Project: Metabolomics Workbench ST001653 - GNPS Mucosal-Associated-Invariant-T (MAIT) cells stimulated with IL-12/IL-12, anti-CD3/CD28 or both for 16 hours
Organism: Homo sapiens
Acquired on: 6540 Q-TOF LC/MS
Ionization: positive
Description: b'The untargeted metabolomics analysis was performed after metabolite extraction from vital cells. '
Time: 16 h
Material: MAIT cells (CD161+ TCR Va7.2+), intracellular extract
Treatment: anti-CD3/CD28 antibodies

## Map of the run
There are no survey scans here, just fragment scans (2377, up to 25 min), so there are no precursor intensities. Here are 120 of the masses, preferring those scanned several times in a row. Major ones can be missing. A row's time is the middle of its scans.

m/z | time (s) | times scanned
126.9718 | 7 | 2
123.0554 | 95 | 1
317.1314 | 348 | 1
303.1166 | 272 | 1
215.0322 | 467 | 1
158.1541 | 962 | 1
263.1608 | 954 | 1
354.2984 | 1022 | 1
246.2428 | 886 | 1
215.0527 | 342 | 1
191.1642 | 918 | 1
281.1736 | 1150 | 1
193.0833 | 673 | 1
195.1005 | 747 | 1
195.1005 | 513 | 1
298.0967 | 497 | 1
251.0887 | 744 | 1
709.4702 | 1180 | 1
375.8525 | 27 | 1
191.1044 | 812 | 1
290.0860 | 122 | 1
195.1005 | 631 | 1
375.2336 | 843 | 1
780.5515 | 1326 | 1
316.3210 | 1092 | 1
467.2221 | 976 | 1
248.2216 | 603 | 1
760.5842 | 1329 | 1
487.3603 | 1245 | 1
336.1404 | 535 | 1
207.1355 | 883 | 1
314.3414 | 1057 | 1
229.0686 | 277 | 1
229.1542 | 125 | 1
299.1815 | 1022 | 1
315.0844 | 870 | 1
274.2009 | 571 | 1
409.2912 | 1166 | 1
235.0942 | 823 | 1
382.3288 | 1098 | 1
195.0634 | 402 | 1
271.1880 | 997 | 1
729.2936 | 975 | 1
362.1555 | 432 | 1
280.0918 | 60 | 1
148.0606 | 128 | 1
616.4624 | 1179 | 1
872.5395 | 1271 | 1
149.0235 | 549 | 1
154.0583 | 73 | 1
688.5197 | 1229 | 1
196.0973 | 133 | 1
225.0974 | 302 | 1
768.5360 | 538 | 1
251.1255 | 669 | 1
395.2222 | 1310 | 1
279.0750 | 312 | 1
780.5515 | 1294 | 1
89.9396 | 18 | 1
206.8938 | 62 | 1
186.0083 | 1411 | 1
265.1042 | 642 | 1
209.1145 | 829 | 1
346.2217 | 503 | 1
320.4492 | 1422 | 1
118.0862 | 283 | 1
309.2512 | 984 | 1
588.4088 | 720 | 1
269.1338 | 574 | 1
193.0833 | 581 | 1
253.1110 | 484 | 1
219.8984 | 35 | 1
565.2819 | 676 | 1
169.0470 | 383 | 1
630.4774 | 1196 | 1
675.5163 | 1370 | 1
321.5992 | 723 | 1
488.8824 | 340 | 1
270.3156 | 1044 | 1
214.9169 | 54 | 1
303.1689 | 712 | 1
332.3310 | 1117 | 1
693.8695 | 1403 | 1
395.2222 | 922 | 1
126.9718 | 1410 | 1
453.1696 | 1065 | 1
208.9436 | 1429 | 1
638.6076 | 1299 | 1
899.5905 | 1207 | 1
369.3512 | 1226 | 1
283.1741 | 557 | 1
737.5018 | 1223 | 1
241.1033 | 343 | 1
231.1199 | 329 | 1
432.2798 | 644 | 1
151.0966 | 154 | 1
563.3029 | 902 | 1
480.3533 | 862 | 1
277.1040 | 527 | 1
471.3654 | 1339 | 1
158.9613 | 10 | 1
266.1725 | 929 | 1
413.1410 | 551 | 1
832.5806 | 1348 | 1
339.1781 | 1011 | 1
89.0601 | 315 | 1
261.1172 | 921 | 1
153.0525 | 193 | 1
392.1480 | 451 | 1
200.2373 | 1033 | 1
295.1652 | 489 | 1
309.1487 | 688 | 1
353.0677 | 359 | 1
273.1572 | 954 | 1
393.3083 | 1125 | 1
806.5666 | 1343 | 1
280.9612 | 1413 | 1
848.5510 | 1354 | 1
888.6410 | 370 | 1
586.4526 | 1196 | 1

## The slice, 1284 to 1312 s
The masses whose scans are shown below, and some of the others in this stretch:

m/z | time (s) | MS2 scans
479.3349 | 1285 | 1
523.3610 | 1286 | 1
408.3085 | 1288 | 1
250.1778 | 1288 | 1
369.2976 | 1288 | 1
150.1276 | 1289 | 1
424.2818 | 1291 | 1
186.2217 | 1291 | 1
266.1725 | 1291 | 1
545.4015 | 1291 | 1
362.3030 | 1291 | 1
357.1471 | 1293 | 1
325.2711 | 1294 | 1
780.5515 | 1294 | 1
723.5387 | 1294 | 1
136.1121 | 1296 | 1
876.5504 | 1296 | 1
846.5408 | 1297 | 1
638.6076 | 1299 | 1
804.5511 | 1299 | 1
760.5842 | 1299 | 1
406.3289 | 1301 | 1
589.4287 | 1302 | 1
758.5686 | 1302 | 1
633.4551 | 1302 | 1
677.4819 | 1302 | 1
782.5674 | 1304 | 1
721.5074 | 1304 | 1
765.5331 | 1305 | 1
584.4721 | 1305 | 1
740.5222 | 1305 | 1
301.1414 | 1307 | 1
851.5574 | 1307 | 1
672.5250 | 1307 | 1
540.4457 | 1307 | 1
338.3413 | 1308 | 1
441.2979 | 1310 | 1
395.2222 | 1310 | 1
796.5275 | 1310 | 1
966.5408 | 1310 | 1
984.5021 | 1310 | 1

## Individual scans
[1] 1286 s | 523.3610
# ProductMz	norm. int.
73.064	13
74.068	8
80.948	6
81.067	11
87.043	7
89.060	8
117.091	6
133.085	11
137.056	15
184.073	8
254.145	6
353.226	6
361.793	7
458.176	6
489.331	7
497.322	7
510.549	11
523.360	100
Low-mass fragments fit 89.060 C4H9O2+, 87.043 C4H7O2+. Formula: undetermined. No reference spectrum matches.

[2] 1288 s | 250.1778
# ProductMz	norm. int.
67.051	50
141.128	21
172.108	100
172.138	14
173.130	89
Likely formula C13H25NO2 ([M+Na]+, ion C13H25NNaO2+). This ion alone may not settle the call. (p = 0.74).
Annotated peaks: m/z 141.128 C9H17O+ loss of C4H8NNaO

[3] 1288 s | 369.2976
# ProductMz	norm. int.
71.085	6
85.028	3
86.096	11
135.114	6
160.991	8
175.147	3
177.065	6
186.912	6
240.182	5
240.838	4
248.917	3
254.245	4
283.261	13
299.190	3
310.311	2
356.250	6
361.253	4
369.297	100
Low-mass fragments fit 86.096 C5H12N+, 85.028 C4H5O2+, 71.085 C5H11+. Formula: undetermined. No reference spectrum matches.

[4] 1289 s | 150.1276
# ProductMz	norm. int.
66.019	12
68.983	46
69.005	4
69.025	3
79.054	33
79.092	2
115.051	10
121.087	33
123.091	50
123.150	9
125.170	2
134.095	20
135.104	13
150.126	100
Low-mass fragments fit 121.087 C5H13O3+, 79.054 C6H7+. Formula: undetermined. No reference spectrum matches.

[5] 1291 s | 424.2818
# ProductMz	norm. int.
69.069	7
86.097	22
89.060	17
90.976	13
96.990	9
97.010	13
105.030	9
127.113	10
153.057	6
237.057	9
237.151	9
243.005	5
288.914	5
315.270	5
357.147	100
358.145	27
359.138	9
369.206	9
Low-mass fragments fit 127.113 C8H15O+, 89.060 C4H9O2+, 86.097 C5H12N+, 69.069 C5H9+. Formula: undetermined. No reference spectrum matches.

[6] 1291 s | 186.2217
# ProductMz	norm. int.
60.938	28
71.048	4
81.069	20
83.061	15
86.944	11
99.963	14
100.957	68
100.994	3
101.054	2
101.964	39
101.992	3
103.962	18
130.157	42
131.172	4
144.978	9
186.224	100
Formula: undetermined. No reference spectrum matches.

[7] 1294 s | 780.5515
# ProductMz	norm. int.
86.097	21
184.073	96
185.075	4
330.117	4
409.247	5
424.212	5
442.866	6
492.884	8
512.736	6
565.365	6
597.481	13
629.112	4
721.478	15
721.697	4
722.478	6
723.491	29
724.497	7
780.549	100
Probably PC 36:5, C44H78NO8P, as [M+H]+. (p = 0.75).
Annotated peaks: m/z 780.549 precursor; m/z 723.491 C41H72O8P+ loss of C3H7N; m/z 722.478 C40H69NO8P+ loss of C4H10; m/z 721.478 C41H70O8P+ loss of C3H9N; m/z 565.365 C32H54O6P+; m/z 424.212 C25H30NO5+; m/z 184.073 C5H15NO4P+; m/z 86.097 C5H12N+

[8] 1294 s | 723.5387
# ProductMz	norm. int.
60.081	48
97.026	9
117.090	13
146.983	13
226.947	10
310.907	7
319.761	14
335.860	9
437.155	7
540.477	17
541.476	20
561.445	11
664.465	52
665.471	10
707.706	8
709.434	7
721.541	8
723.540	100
Likely formula C39H77N2O6P ([M+Na]+, ion C39H77N2NaO6P+). (p = 0.75). Class: Sphingolipids.
Annotated peaks: m/z 723.540 precursor; m/z 664.465 C36H68NNaO6P+ loss of C3H9N; m/z 146.983 C4H4O4P+; m/z 117.090 C6H13O2+; m/z 97.026 C3H6NaO2+; m/z 60.081 C3H10N+

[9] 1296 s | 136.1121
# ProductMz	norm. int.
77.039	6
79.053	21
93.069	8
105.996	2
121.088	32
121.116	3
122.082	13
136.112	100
Ion formula C9H14N+; adduct and structure open. This scan alone may not settle the call. (p = 0.96).
Annotated peaks: m/z 136.112 precursor; m/z 121.088 C8H11N+•; m/z 93.069 C7H9+ loss of C2H5N; m/z 77.039 C6H5+ loss of C3H9N

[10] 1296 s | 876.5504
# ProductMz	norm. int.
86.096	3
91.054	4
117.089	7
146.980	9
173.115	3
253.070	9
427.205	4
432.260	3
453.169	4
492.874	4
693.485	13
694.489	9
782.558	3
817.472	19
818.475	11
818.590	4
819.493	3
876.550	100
Likely formula C50H80NO8P ([M+Na]+, ion C50H80NNaO8P+). (p = 0.75). Class: Glycerophospholipids.
Annotated peaks: m/z 876.550 precursor; m/z 819.493 C47H73NaO8P+ loss of C3H7N; m/z 818.475 C46H70NNaO8P+ loss of C4H10; m/z 817.472 C47H71NaO8P+ loss of C3H9N; m/z 91.054 C7H7+; m/z 86.096 C5H12N+

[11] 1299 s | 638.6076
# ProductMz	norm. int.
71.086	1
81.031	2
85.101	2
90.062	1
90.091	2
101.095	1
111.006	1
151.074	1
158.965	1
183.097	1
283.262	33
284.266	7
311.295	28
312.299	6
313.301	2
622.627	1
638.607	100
Tentative composition C40H80NO4+. (p = 0.85).
Annotated peaks: m/z 638.607 precursor; m/z 311.295 C20H39O2+; m/z 283.262 C18H35O2+; m/z 85.101 C6H13+

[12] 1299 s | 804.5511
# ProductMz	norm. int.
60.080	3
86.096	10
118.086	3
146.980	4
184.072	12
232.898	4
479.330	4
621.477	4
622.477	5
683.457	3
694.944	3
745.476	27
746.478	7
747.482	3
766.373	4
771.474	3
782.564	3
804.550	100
Probably PC 36:4, C44H80NO8P, as [M+Na]+. (p = 0.75).
Annotated peaks: m/z 804.550 precursor; m/z 745.476 C41H71NaO8P+ loss of C3H9N; m/z 479.330 C28H48O4P+; m/z 118.086 C5H12NO2+; m/z 86.096 C5H12N+; m/z 60.080 C3H10N+

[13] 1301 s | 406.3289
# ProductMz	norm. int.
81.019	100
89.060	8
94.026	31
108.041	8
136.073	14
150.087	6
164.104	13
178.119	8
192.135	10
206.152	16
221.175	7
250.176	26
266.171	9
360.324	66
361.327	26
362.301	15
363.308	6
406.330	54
Mass differences fit CH2O2 to 360.324. Low-mass fragments fit 89.060 C4H9O2+. Formula candidates: C20H44N3O5+ 0.13. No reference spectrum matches.

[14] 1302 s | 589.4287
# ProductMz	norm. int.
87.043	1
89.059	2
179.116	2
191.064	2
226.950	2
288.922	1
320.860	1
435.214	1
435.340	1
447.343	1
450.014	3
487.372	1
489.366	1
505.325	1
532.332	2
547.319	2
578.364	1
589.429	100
Tentative composition C30H62NaO9+. This ion alone may not settle the call.

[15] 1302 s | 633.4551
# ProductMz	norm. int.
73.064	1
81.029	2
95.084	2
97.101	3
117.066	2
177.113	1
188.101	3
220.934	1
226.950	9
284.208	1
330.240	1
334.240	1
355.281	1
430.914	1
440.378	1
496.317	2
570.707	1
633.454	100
Tentative composition C32H66NaO10+. This ion alone may not settle the call.

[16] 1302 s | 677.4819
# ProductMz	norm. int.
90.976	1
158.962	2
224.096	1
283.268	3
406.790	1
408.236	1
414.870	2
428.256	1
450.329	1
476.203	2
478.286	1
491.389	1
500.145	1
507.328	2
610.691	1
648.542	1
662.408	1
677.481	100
Tentative composition C34H70NaO11+. This ion alone may not settle the call.

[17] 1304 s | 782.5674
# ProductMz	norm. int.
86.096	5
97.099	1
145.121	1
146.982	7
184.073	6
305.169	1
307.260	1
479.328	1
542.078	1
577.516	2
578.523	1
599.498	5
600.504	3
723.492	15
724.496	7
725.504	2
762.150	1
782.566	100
Appears at about the same time as scan 12, and together they fit one molecule, C44H80NO8P, as [M+Na]+ there and [M+H]+ here. Without that clue: Likely formula C42H82NO8P ([M+Na]+, ion C42H82NNaO8P+). (p = 0.93).
Annotated peaks: m/z 782.566 precursor; m/z 723.492 C39H73NaO8P+ loss of C3H9N; m/z 599.498 C37H68NaO4+ loss of C5H14NO4P; m/z 307.260 C18H36NaO2+; m/z 146.982 C2H5NaO4P+; m/z 86.096 C5H12N+

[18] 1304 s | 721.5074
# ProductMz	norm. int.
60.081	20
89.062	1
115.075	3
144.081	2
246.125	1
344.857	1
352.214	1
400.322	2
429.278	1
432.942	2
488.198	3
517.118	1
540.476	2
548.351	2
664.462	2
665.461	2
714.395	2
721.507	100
Low-mass fragments fit 144.081 C10H10N+, 60.081 C3H10N+. Formula: undetermined. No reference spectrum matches.

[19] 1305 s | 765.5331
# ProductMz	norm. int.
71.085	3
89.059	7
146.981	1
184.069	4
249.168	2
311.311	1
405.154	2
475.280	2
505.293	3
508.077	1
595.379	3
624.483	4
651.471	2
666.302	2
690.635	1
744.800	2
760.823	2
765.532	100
Low-mass fragments fit 89.059 C4H9O2+, 71.085 C5H11+. Formula: undetermined. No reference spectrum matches.

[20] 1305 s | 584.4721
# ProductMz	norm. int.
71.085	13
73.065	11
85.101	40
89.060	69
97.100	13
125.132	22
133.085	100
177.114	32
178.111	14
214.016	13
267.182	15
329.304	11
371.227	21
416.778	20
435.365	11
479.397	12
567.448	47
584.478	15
Tentative composition C30H66NO9+. (p = 0.75).
Annotated peaks: m/z 584.478 precursor; m/z 567.448 C30H63O9+ loss of NH3; m/z 479.397 C29H53NO4+•; m/z 371.227 C16H35O9+; m/z 267.182 C15H25NO3+•; m/z 177.114 C11H15NO+•; m/z 133.085 C6H13O3+; m/z 125.132 C9H17+; m/z 89.060 C4H9O2+; m/z 85.101 C6H13+; m/z 73.065 C4H9O+; m/z 71.085 C5H11+

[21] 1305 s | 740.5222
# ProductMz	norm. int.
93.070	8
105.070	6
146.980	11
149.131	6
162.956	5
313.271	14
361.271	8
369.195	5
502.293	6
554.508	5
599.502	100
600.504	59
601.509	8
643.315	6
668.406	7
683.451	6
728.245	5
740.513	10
Ion formula C41H75NO8P+; adduct and structure open. (p = 1.00).
Annotated peaks: m/z 740.513 precursor; m/z 599.502 C39H67O4+ loss of C2H8NO4P; m/z 502.293 C25H45NO7P+; m/z 105.070 C8H9+; m/z 93.070 C7H9+

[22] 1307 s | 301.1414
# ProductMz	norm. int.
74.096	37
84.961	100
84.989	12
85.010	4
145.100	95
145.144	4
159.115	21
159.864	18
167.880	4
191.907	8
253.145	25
Tentative composition C16H22NaO4+. This scan alone may not settle the call.

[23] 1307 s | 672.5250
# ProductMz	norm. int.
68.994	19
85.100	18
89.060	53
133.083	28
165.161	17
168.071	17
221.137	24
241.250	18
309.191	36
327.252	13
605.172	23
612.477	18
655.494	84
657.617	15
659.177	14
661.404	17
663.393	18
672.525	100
Tentative composition C34H74NO11+.

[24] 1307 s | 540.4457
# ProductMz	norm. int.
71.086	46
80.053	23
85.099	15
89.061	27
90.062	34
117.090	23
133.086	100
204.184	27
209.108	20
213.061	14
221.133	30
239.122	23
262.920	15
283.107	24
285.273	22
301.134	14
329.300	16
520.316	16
Likely formula C28H58O8 ([M+NH4]+, ion C28H62NO8+).

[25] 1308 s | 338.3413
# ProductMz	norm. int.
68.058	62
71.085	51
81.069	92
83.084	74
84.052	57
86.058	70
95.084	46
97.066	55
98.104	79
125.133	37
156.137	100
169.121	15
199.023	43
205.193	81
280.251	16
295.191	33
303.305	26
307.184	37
Tentative composition C22H44NO+. Much of the strong signal is not assigned to this ion.

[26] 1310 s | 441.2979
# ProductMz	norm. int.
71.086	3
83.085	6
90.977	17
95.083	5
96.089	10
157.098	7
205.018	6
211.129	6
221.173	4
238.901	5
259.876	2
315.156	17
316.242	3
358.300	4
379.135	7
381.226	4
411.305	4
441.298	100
Tentative composition C26H42NaO4+.

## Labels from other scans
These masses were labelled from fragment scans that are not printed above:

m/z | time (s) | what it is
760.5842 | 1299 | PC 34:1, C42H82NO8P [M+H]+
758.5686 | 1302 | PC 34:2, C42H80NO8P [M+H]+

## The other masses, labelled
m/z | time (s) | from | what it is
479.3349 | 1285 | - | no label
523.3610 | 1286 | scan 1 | no label
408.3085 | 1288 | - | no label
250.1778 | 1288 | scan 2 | probably C13H25NO2 [M+Na]+
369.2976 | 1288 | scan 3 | no label
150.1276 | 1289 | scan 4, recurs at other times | no label (perhaps background, or a peak's tail)
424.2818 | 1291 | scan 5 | no label
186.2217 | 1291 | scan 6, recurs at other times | no label (perhaps background, or a peak's tail)
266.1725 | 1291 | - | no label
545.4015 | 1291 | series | probably a PEG-type polymer or detergent, one of a series with steps of C2H4O
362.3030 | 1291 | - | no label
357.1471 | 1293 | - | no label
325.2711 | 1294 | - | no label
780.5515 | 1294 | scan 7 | likely PC 36:5, C44H78NO8P [M+H]+
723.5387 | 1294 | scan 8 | probably C39H77N2O6P [M+Na]+
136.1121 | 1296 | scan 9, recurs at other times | probably C9H14N+ (perhaps background, or a peak's tail)
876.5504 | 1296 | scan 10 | probably C50H80NO8P [M+Na]+
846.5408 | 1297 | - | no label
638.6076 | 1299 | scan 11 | tentatively C40H80NO4+
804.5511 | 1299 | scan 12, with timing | likely PC 36:4, C44H80NO8P [M+Na]+, though it may just be [M+2Na-H]+ of the molecule that gives 760.5842 (PC 34:1)
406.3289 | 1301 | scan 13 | no label
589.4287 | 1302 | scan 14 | tentatively C30H62NaO9+, in a PEG-type series, so probably a contaminant
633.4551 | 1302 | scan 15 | tentatively C32H66NaO10+, in a PEG-type series, so probably a contaminant
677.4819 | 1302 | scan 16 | tentatively C34H70NaO11+, in a PEG-type series, so probably a contaminant
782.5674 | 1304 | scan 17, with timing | probably C42H82NO8P [M+Na]+, though it may just be [M+H]+ of the molecule that gives 804.5511 (likely PC 36:4)
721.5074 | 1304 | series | probably a PEG-type polymer or detergent, one of a series with steps of C2H4O
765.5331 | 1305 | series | probably a PEG-type polymer or detergent, one of a series with steps of C2H4O
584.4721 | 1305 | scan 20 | tentatively C30H66NO9+
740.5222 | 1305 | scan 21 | C41H75NO8P+
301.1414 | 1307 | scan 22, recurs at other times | tentatively C16H22NaO4+ (perhaps background, or a peak's tail)
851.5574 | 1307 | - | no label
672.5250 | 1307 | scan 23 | tentatively C34H74NO11+
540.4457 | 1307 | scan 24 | probably C28H58O8 [M+NH4]+
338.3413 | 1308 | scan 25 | tentatively C22H44NO+ (the spectrum may be mixed)
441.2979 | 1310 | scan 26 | tentatively C26H42NaO4+
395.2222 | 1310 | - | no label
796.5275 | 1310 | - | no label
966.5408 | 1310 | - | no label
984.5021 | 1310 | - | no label